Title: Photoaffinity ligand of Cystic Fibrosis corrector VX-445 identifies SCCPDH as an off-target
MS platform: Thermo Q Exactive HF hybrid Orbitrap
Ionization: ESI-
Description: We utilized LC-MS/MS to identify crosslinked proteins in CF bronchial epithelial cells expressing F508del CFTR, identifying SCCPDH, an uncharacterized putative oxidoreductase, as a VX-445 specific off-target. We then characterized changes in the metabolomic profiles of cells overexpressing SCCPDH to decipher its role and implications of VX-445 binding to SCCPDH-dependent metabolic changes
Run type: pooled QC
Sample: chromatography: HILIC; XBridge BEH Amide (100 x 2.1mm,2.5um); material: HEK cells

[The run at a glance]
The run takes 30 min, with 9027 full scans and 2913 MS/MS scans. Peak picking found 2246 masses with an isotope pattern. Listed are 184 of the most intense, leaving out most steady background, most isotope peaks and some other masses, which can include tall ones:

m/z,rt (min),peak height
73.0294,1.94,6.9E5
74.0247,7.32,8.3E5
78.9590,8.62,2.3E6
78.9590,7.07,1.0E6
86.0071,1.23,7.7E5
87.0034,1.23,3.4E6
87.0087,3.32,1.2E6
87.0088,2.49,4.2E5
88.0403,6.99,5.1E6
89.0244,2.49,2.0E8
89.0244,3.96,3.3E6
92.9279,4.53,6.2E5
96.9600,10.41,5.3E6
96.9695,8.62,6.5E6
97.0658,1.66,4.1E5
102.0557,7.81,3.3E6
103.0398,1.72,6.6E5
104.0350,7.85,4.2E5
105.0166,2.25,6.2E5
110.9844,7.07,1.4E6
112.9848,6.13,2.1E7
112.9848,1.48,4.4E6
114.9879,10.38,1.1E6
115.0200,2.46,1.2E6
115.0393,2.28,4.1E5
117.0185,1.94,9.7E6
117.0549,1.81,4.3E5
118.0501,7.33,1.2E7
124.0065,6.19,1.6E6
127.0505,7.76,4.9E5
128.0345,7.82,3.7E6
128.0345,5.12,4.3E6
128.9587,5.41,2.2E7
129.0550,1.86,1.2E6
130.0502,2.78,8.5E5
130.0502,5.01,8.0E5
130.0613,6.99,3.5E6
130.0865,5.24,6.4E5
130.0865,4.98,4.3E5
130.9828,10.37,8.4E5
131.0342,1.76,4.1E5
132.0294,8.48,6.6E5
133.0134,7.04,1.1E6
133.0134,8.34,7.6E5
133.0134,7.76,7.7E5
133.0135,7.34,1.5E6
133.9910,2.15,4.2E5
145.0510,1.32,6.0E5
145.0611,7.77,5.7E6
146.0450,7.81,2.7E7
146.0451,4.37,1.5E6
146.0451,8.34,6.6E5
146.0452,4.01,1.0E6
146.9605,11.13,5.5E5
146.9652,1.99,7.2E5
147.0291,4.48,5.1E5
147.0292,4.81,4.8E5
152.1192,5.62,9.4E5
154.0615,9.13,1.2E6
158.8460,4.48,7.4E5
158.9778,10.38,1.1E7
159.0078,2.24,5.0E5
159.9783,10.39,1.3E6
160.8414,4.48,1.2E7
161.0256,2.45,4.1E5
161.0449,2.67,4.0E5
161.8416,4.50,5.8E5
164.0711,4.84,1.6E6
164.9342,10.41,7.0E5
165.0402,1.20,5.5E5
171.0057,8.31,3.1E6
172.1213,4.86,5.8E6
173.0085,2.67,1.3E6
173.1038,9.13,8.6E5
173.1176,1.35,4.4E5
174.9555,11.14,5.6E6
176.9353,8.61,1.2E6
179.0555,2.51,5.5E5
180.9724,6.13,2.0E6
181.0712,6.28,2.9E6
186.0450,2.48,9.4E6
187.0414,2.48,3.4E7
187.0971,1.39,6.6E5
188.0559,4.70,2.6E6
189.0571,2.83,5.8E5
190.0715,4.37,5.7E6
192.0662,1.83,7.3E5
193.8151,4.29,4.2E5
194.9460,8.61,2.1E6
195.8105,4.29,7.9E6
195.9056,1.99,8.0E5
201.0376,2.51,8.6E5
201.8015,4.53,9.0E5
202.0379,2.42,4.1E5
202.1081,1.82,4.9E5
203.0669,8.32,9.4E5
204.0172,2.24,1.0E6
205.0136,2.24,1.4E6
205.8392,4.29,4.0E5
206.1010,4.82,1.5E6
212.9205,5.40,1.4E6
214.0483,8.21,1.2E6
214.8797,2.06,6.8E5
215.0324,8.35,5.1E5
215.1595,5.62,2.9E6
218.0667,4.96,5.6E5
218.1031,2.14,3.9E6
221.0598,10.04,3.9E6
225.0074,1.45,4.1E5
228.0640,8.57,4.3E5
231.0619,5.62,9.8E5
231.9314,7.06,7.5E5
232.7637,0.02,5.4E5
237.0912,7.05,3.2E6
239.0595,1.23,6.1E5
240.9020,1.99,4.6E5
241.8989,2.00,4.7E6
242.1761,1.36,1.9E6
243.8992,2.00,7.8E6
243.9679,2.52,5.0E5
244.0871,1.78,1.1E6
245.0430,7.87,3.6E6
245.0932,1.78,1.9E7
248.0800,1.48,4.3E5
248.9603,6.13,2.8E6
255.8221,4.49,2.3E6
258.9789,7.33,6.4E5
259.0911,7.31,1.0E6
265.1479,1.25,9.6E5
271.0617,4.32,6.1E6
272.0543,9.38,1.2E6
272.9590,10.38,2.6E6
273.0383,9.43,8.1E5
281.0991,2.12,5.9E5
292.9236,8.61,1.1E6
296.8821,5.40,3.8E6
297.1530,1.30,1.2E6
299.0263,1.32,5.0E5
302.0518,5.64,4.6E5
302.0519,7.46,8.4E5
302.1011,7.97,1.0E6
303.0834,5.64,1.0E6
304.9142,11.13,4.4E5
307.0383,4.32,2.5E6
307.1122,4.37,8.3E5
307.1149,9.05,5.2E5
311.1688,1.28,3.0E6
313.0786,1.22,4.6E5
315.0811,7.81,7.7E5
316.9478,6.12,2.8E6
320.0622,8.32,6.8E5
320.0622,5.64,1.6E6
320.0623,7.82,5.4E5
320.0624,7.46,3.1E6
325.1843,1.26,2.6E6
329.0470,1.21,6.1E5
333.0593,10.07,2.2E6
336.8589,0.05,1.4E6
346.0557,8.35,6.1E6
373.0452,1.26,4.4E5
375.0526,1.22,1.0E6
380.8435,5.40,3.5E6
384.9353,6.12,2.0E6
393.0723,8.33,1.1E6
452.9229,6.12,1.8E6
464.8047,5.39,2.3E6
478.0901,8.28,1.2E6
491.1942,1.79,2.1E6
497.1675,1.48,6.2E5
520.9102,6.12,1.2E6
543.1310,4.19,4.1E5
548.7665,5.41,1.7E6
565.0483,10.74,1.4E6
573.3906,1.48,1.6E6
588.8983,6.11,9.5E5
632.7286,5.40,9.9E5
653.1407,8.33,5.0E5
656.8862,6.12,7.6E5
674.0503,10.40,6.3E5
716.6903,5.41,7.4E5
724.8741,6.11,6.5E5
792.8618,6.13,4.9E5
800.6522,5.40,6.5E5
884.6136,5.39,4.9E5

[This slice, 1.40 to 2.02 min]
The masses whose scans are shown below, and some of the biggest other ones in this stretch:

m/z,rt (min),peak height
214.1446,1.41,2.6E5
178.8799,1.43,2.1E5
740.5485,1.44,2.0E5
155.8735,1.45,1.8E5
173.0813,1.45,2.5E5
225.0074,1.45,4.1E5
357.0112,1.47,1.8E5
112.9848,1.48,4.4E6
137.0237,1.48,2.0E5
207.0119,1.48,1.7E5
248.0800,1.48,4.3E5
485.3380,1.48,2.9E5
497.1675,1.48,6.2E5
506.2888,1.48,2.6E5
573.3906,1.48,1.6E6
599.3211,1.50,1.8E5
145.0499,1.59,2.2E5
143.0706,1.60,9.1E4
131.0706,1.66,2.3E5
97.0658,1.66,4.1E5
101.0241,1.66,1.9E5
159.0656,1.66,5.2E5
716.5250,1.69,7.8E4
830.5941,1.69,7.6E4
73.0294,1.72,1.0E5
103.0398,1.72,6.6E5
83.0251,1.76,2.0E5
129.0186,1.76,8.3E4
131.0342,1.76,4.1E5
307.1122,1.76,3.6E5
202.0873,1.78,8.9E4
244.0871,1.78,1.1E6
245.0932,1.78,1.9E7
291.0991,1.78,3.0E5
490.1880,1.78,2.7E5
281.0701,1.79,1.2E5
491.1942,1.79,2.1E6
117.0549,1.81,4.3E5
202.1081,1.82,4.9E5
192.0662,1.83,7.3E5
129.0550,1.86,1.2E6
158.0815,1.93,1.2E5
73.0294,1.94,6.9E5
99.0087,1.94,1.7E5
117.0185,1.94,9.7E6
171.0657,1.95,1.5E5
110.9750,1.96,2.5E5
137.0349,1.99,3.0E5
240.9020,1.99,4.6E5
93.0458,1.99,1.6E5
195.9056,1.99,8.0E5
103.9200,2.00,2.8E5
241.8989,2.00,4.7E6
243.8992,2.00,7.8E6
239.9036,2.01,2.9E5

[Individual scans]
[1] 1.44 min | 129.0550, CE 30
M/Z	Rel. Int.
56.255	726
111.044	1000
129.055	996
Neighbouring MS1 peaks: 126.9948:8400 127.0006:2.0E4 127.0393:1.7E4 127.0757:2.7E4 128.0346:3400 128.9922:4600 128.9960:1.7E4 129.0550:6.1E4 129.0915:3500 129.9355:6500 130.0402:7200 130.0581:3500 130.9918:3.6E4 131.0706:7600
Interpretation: Ion C6H9O3-, likely [M-H]- of C6H10O3; structure open. A better scan would help confirm this.
Candidates for C6H10O3 [M-H]-, with the chance of each: 21% 2-Oxohexanoic acid, CCCCC(=O)C(=O)O; 79% none of these
Fragment ions: 111.044: C6H7O2- loss of H2O; 129.055: precursor

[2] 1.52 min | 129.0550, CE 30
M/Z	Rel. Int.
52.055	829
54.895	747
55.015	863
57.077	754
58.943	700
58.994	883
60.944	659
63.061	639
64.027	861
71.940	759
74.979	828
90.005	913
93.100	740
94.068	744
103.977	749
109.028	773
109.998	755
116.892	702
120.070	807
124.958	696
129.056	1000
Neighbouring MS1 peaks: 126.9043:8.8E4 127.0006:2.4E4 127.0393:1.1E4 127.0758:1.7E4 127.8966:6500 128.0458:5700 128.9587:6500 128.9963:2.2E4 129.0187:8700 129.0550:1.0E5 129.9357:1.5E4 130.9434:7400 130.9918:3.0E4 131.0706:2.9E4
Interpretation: Composition C6H9O3-; not identified further. A better scan would help confirm this. Much of the strong signal is not assigned to this ion.

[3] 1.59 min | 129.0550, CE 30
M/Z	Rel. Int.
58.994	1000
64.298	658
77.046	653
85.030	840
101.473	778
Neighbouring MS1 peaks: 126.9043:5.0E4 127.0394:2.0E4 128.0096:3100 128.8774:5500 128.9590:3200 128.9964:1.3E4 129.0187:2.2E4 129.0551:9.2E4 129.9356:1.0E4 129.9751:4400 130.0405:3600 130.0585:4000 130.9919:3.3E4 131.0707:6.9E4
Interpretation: Ion formula probably C6H9O3-. Much of the strong signal is not assigned to this ion.

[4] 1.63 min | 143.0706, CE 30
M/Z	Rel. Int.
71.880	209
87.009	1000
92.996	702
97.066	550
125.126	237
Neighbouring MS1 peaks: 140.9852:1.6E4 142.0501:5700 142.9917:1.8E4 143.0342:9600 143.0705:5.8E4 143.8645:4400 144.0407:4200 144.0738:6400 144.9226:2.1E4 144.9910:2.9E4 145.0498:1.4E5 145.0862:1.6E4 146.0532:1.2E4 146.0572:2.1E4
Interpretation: Composition C7H11O3-; not identified further. A better scan would help confirm this.
Fragment ions: 87.009: C3H3O3- loss of C4H8; 97.066: C6H9O- loss of CH2O2

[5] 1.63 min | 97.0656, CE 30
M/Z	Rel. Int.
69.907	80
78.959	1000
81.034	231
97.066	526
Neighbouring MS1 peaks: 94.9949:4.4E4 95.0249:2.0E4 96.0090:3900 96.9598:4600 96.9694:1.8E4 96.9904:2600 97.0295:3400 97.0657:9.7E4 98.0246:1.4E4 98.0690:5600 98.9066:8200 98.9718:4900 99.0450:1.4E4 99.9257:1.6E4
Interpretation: Ion formula probably C6H9O-.

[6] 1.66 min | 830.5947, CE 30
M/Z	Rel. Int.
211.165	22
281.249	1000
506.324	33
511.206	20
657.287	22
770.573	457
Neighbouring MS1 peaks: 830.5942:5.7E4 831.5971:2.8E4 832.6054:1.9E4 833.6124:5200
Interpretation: [M+HCOO]- of PC 18:1_18:1, C44H84NO8P (rule-based lipid annotation). Chain lengths come from the fragments; sn-positions and double-bond positions are open.
Fragment ions: 281.249: C18H33O2-

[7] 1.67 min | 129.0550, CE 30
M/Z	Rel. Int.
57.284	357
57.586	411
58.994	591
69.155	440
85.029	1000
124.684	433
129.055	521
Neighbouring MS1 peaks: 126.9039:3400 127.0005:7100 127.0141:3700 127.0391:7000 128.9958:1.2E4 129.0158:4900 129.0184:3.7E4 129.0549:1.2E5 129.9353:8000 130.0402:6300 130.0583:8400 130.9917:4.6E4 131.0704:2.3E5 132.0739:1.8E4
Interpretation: Composition C6H9O3-; not identified further. A better scan would help confirm this. Much of the strong signal is not assigned to this ion.

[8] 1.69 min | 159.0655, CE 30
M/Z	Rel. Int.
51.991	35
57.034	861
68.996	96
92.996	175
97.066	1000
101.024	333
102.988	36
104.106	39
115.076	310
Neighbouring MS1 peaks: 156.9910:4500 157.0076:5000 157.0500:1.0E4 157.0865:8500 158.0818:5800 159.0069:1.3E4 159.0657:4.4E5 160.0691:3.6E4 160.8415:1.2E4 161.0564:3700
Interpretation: Composition C7H11O4-; not identified further.
Fragment ions: 57.034: C3H5O-; 97.066: C6H9O- loss of CH2O3; 101.024: C4H5O3- loss of C3H6O; 115.076: C6H11O2- loss of CO2

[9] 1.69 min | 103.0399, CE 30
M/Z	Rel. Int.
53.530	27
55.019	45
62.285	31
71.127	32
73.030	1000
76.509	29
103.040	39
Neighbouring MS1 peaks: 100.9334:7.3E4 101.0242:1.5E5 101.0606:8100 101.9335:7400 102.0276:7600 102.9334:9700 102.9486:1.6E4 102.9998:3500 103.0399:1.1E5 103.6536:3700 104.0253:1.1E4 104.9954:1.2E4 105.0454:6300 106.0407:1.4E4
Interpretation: Composition C4H7O3-; not identified further. A better scan would help confirm this.
Fragment ions: 55.019: C3H3O- loss of CH4O2; 73.030: C3H5O2- loss of CH2O; 103.040: precursor

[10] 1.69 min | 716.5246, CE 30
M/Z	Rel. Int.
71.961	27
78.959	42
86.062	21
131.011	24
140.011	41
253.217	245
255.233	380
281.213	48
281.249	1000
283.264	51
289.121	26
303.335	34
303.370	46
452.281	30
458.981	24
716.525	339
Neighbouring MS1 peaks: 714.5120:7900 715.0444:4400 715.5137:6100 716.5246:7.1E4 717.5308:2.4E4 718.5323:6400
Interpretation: Lipid: PE 16:0_18:1 (C39H76NO8P, [M-H]-).
Fragment ions: 78.959: O3P-; 140.011: C2H7NO4P-; 253.217: C16H29O2-; 255.233: C16H31O2-; 281.213: C17H29O3-; 281.249: C18H33O2-; 283.264: C18H35O2-; 716.525: precursor

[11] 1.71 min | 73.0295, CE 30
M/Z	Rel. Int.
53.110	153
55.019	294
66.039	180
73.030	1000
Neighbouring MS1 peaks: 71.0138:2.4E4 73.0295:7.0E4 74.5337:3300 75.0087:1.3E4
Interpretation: Comes out with scan 9, whose fragments include this mass, so it may be a piece broken off in the ion source. From this scan alone: Composition C3H5O2-; not identified further. A better scan would help confirm this.

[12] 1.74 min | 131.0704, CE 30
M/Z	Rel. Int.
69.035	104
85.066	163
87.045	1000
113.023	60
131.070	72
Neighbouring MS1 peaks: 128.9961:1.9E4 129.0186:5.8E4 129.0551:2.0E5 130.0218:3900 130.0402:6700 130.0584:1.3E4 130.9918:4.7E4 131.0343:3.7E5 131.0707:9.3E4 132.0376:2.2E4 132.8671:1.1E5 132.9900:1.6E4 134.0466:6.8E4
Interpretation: Composition C6H11O3-; not identified further. A better scan would help confirm this. The spectrum may be mixed.
Fragment ions: 69.035: C4H5O- loss of C2H6O2; 85.066: C5H9O- loss of CH2O2; 87.045: C4H7O2- loss of C2H4O; 131.070: precursor

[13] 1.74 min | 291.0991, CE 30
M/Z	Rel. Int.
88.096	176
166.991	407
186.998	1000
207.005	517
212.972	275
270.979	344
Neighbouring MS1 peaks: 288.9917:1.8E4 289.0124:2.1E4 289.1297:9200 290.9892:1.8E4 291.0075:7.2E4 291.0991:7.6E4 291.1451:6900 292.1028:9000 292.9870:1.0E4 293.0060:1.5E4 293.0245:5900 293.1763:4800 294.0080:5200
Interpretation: Ion formula probably C14H15N2O5-. This ion alone may not settle the call. Much of the strong signal is not assigned to this ion. The spectrum may be mixed.

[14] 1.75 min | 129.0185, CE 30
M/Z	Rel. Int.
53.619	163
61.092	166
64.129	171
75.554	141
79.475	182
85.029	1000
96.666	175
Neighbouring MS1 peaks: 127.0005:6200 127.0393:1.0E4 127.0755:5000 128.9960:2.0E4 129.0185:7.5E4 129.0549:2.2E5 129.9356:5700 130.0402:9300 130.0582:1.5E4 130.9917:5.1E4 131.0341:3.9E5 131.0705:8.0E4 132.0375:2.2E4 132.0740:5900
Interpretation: Ion C5H5O4-, likely [M-H]- of C5H6O4; structure open. A better scan would help confirm this. The spectrum may be mixed.
Candidates for C5H6O4 [M-H]-, with the chance of each: 11% Itaconic acid, C=C(CC(=O)O)C(=O)O; 89% none of these
Fragment ions: 85.029: C4H5O2- loss of CO2

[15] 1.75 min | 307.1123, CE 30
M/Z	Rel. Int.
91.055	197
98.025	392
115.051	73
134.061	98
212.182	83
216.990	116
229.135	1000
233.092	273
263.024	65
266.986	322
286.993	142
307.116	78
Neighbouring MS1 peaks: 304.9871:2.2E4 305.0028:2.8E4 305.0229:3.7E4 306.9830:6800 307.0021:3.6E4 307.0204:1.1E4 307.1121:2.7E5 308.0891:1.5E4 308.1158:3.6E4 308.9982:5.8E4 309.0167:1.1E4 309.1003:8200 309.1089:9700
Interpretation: Tentatively benzylpenilloic acid, CC1(C)SC(CNC(=O)Cc2ccccc2)NC1C(=O)O (C15H20N2O3S, [M-H]-). Likely class: Carboxylic acids and derivatives.
Candidates for C15H20N2O3S [M-H]-, with the chance of each: 69% benzylpenilloic acid, CC1(C)SC(CNC(=O)Cc2ccccc2)NC1C(=O)O; 31% none of these
Fragment ions: 91.055: C7H7-; 98.025: C4H4NO2-; 115.051: C4H7N2O2-; 134.061: C8H8NO-; 229.135: C14H17N2O- loss of CH2O2S; 233.092: C12H13N2O3- loss of C3H6S

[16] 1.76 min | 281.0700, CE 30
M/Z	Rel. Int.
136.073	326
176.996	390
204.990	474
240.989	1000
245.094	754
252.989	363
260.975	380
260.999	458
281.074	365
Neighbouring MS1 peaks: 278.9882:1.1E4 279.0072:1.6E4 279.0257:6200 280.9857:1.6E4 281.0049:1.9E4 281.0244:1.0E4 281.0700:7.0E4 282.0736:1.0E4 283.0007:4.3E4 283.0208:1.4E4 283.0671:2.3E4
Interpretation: Elutes with scan 13, and the two masses fit one molecule, C13H14N2O3, as [M+HCOO]- there and [M+Cl]- here. The ion is then C13H14ClN2O3-.

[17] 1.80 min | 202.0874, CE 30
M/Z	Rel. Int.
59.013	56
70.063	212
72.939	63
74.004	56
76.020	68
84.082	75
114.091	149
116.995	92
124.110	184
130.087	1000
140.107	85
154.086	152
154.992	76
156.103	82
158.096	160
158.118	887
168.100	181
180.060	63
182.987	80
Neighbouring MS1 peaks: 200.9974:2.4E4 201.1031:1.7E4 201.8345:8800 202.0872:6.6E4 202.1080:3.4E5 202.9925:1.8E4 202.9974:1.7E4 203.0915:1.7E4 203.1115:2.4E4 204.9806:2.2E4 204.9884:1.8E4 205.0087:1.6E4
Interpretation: Unassigned. The spectrum may be mixed.

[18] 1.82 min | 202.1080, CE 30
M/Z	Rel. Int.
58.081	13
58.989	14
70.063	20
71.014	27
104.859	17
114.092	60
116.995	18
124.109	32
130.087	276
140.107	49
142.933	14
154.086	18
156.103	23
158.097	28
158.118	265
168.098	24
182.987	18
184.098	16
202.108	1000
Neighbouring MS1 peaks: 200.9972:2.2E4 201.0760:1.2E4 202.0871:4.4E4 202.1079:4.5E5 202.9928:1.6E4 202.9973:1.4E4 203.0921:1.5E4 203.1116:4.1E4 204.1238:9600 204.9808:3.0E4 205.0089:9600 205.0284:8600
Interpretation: Composition C9H16NO4-; not identified further. Likely class: Carboxylic acids and derivatives.
Fragment ions: 71.014: C3H3O2-; 114.092: C6H12NO- loss of C3H4O3; 130.087: C6H12NO2- loss of C3H4O2; 140.107: C8H14NO- loss of CH2O3; 154.086: C8H12NO2- loss of CH4O2; 156.103: C8H14NO2- loss of CH2O2; 158.118: C8H16NO2- loss of CO2; 184.098: C9H14NO3- loss of H2O; 202.108: precursor

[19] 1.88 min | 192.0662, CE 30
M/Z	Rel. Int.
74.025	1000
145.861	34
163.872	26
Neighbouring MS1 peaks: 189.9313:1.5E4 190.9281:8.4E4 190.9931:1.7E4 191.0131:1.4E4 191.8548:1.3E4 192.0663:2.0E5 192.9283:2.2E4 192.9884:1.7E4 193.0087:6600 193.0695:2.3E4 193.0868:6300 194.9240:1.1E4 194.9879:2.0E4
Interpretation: Composition C10H10NO3-; not identified further.
Fragment ions: 74.025: C2H4NO2-

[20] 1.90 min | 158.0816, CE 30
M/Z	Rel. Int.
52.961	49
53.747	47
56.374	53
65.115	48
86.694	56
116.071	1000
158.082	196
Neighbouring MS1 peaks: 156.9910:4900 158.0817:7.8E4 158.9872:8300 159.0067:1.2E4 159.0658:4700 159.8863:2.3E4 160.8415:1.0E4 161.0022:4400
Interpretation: Ion formula probably C7H12NO3-. Possibly formed in the source.
Fragment ions: 116.071: C5H10NO2- loss of C2H2O; 158.082: precursor

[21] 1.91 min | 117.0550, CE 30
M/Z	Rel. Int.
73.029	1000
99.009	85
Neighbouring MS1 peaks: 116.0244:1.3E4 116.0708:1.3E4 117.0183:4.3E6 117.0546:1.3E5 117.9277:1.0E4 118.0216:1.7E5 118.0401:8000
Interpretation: Composition C5H9O3-; not identified further.
Fragment ions: 73.029: C3H5O2- loss of C2H4O

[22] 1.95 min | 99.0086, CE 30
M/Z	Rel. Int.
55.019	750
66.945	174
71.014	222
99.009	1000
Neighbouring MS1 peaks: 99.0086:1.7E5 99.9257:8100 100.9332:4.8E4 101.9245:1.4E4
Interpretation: Ion C4H3O3-, likely [M-H]- of C4H4O3; structure open.
Candidates for C4H4O3 [M-H]-, with the chance of each: 22% Succinic anhydride, O=C1CCC(=O)O1; 10% 3-acetyloxiran-2-one, CC(=O)C1OC1=O; 8% 4-oxooxetane-2-carbaldehyde, O=CC1CC(=O)O1; 60% none of these
Fragment ions: 55.019: C3H3O- loss of CO2; 71.014: C3H3O2- loss of CO; 99.009: precursor

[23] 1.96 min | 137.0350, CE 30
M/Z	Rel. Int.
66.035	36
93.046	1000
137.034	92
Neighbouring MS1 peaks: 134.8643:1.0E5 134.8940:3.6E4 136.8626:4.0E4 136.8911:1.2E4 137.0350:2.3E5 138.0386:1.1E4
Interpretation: Ion C6H5N2O2-, likely [M-H]- of C6H6N2O2; structure open.
Candidates for C6H6N2O2 [M-H]-, with the chance of each: 31% 2-aminonicotinic acid, Nc1ncccc1C(=O)O; 4% 4-aminonicotinic acid, Nc1ccncc1C(=O)O; 3% Urocanic acid, O=C(O)C=Cc1cnc[nH]1; 62% none of these
Fragment ions: 93.046: C5H5N2- loss of CO2; 137.034: precursor

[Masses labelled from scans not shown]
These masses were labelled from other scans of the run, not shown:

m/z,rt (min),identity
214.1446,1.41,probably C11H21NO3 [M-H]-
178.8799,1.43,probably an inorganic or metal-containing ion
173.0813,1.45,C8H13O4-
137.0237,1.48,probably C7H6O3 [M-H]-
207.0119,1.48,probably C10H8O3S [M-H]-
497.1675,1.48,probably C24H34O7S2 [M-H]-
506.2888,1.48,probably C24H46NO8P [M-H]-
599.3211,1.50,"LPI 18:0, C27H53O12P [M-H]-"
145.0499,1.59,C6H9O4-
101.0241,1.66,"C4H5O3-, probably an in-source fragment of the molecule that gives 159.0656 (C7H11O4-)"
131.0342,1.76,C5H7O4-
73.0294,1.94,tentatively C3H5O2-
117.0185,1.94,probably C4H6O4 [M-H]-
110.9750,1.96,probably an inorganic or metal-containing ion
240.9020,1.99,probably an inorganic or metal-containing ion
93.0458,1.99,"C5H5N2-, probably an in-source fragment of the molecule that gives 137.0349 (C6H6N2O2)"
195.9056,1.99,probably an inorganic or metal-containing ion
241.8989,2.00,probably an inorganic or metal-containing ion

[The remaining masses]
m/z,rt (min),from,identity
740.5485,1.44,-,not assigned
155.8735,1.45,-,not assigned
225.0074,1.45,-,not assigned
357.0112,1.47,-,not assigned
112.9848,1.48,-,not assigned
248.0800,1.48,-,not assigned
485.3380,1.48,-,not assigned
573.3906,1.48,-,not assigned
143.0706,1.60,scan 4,probably C7H11O3-
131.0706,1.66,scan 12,probably C6H11O3- (the spectrum may be mixed)
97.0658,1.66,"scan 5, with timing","C6H9O-, probably an in-source fragment of the molecule that gives 159.0656 (C7H11O4-)"
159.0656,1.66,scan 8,C7H11O4-
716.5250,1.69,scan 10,"PE 16:0_18:1, C39H76NO8P [M-H]-"
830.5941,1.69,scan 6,"PC 18:1_18:1, C44H84NO8P [M+HCOO]-"
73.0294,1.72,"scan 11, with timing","C3H5O2-, probably an in-source fragment of the molecule that gives 103.0398 (C4H7O3-)"
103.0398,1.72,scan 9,probably C4H7O3-
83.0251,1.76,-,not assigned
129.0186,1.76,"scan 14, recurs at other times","probably C5H6O4 [M-H]- (the spectrum may be mixed) (perhaps background, or a peak's tail)"
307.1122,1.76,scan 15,"tentatively benzylpenilloic acid, C15H20N2O3S [M-H]-"
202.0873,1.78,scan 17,not assigned
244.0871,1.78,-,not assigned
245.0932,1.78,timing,probably [M-H]- of the molecule that gives 291.0991 (tentatively C13H14N2O3)
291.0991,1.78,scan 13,"tentatively C14H15N2O5- (the spectrum may be mixed), which with 245.0932 and 281.0701 fits [M+HCOO]- of C13H14N2O3"
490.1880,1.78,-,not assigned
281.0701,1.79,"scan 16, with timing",probably [M+Cl]- of the molecule that gives 291.0991 (tentatively C13H14N2O3)
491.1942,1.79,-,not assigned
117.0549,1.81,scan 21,C5H9O3-
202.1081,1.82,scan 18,C9H16NO4-
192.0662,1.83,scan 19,C10H10NO3-
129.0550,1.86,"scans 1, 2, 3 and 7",probably C6H10O3 [M-H]-
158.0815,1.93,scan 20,tentatively C7H12NO3-
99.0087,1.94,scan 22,probably C4H4O3 [M-H]-
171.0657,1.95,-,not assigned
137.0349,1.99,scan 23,probably C6H6N2O2 [M-H]-
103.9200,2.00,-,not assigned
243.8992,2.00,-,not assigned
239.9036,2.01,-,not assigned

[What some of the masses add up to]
- At 1.78 min, 3 masses probably come from one molecule, C13H14N2O3: 291.0991 [M+HCOO]-, 245.0932 [M-H]- and 281.0701 [M+Cl]-.
- At 1.99 min, 2 masses probably come from one molecule, C6H6N2O2: 137.0349 [M-H]- and 93.0458 fragment.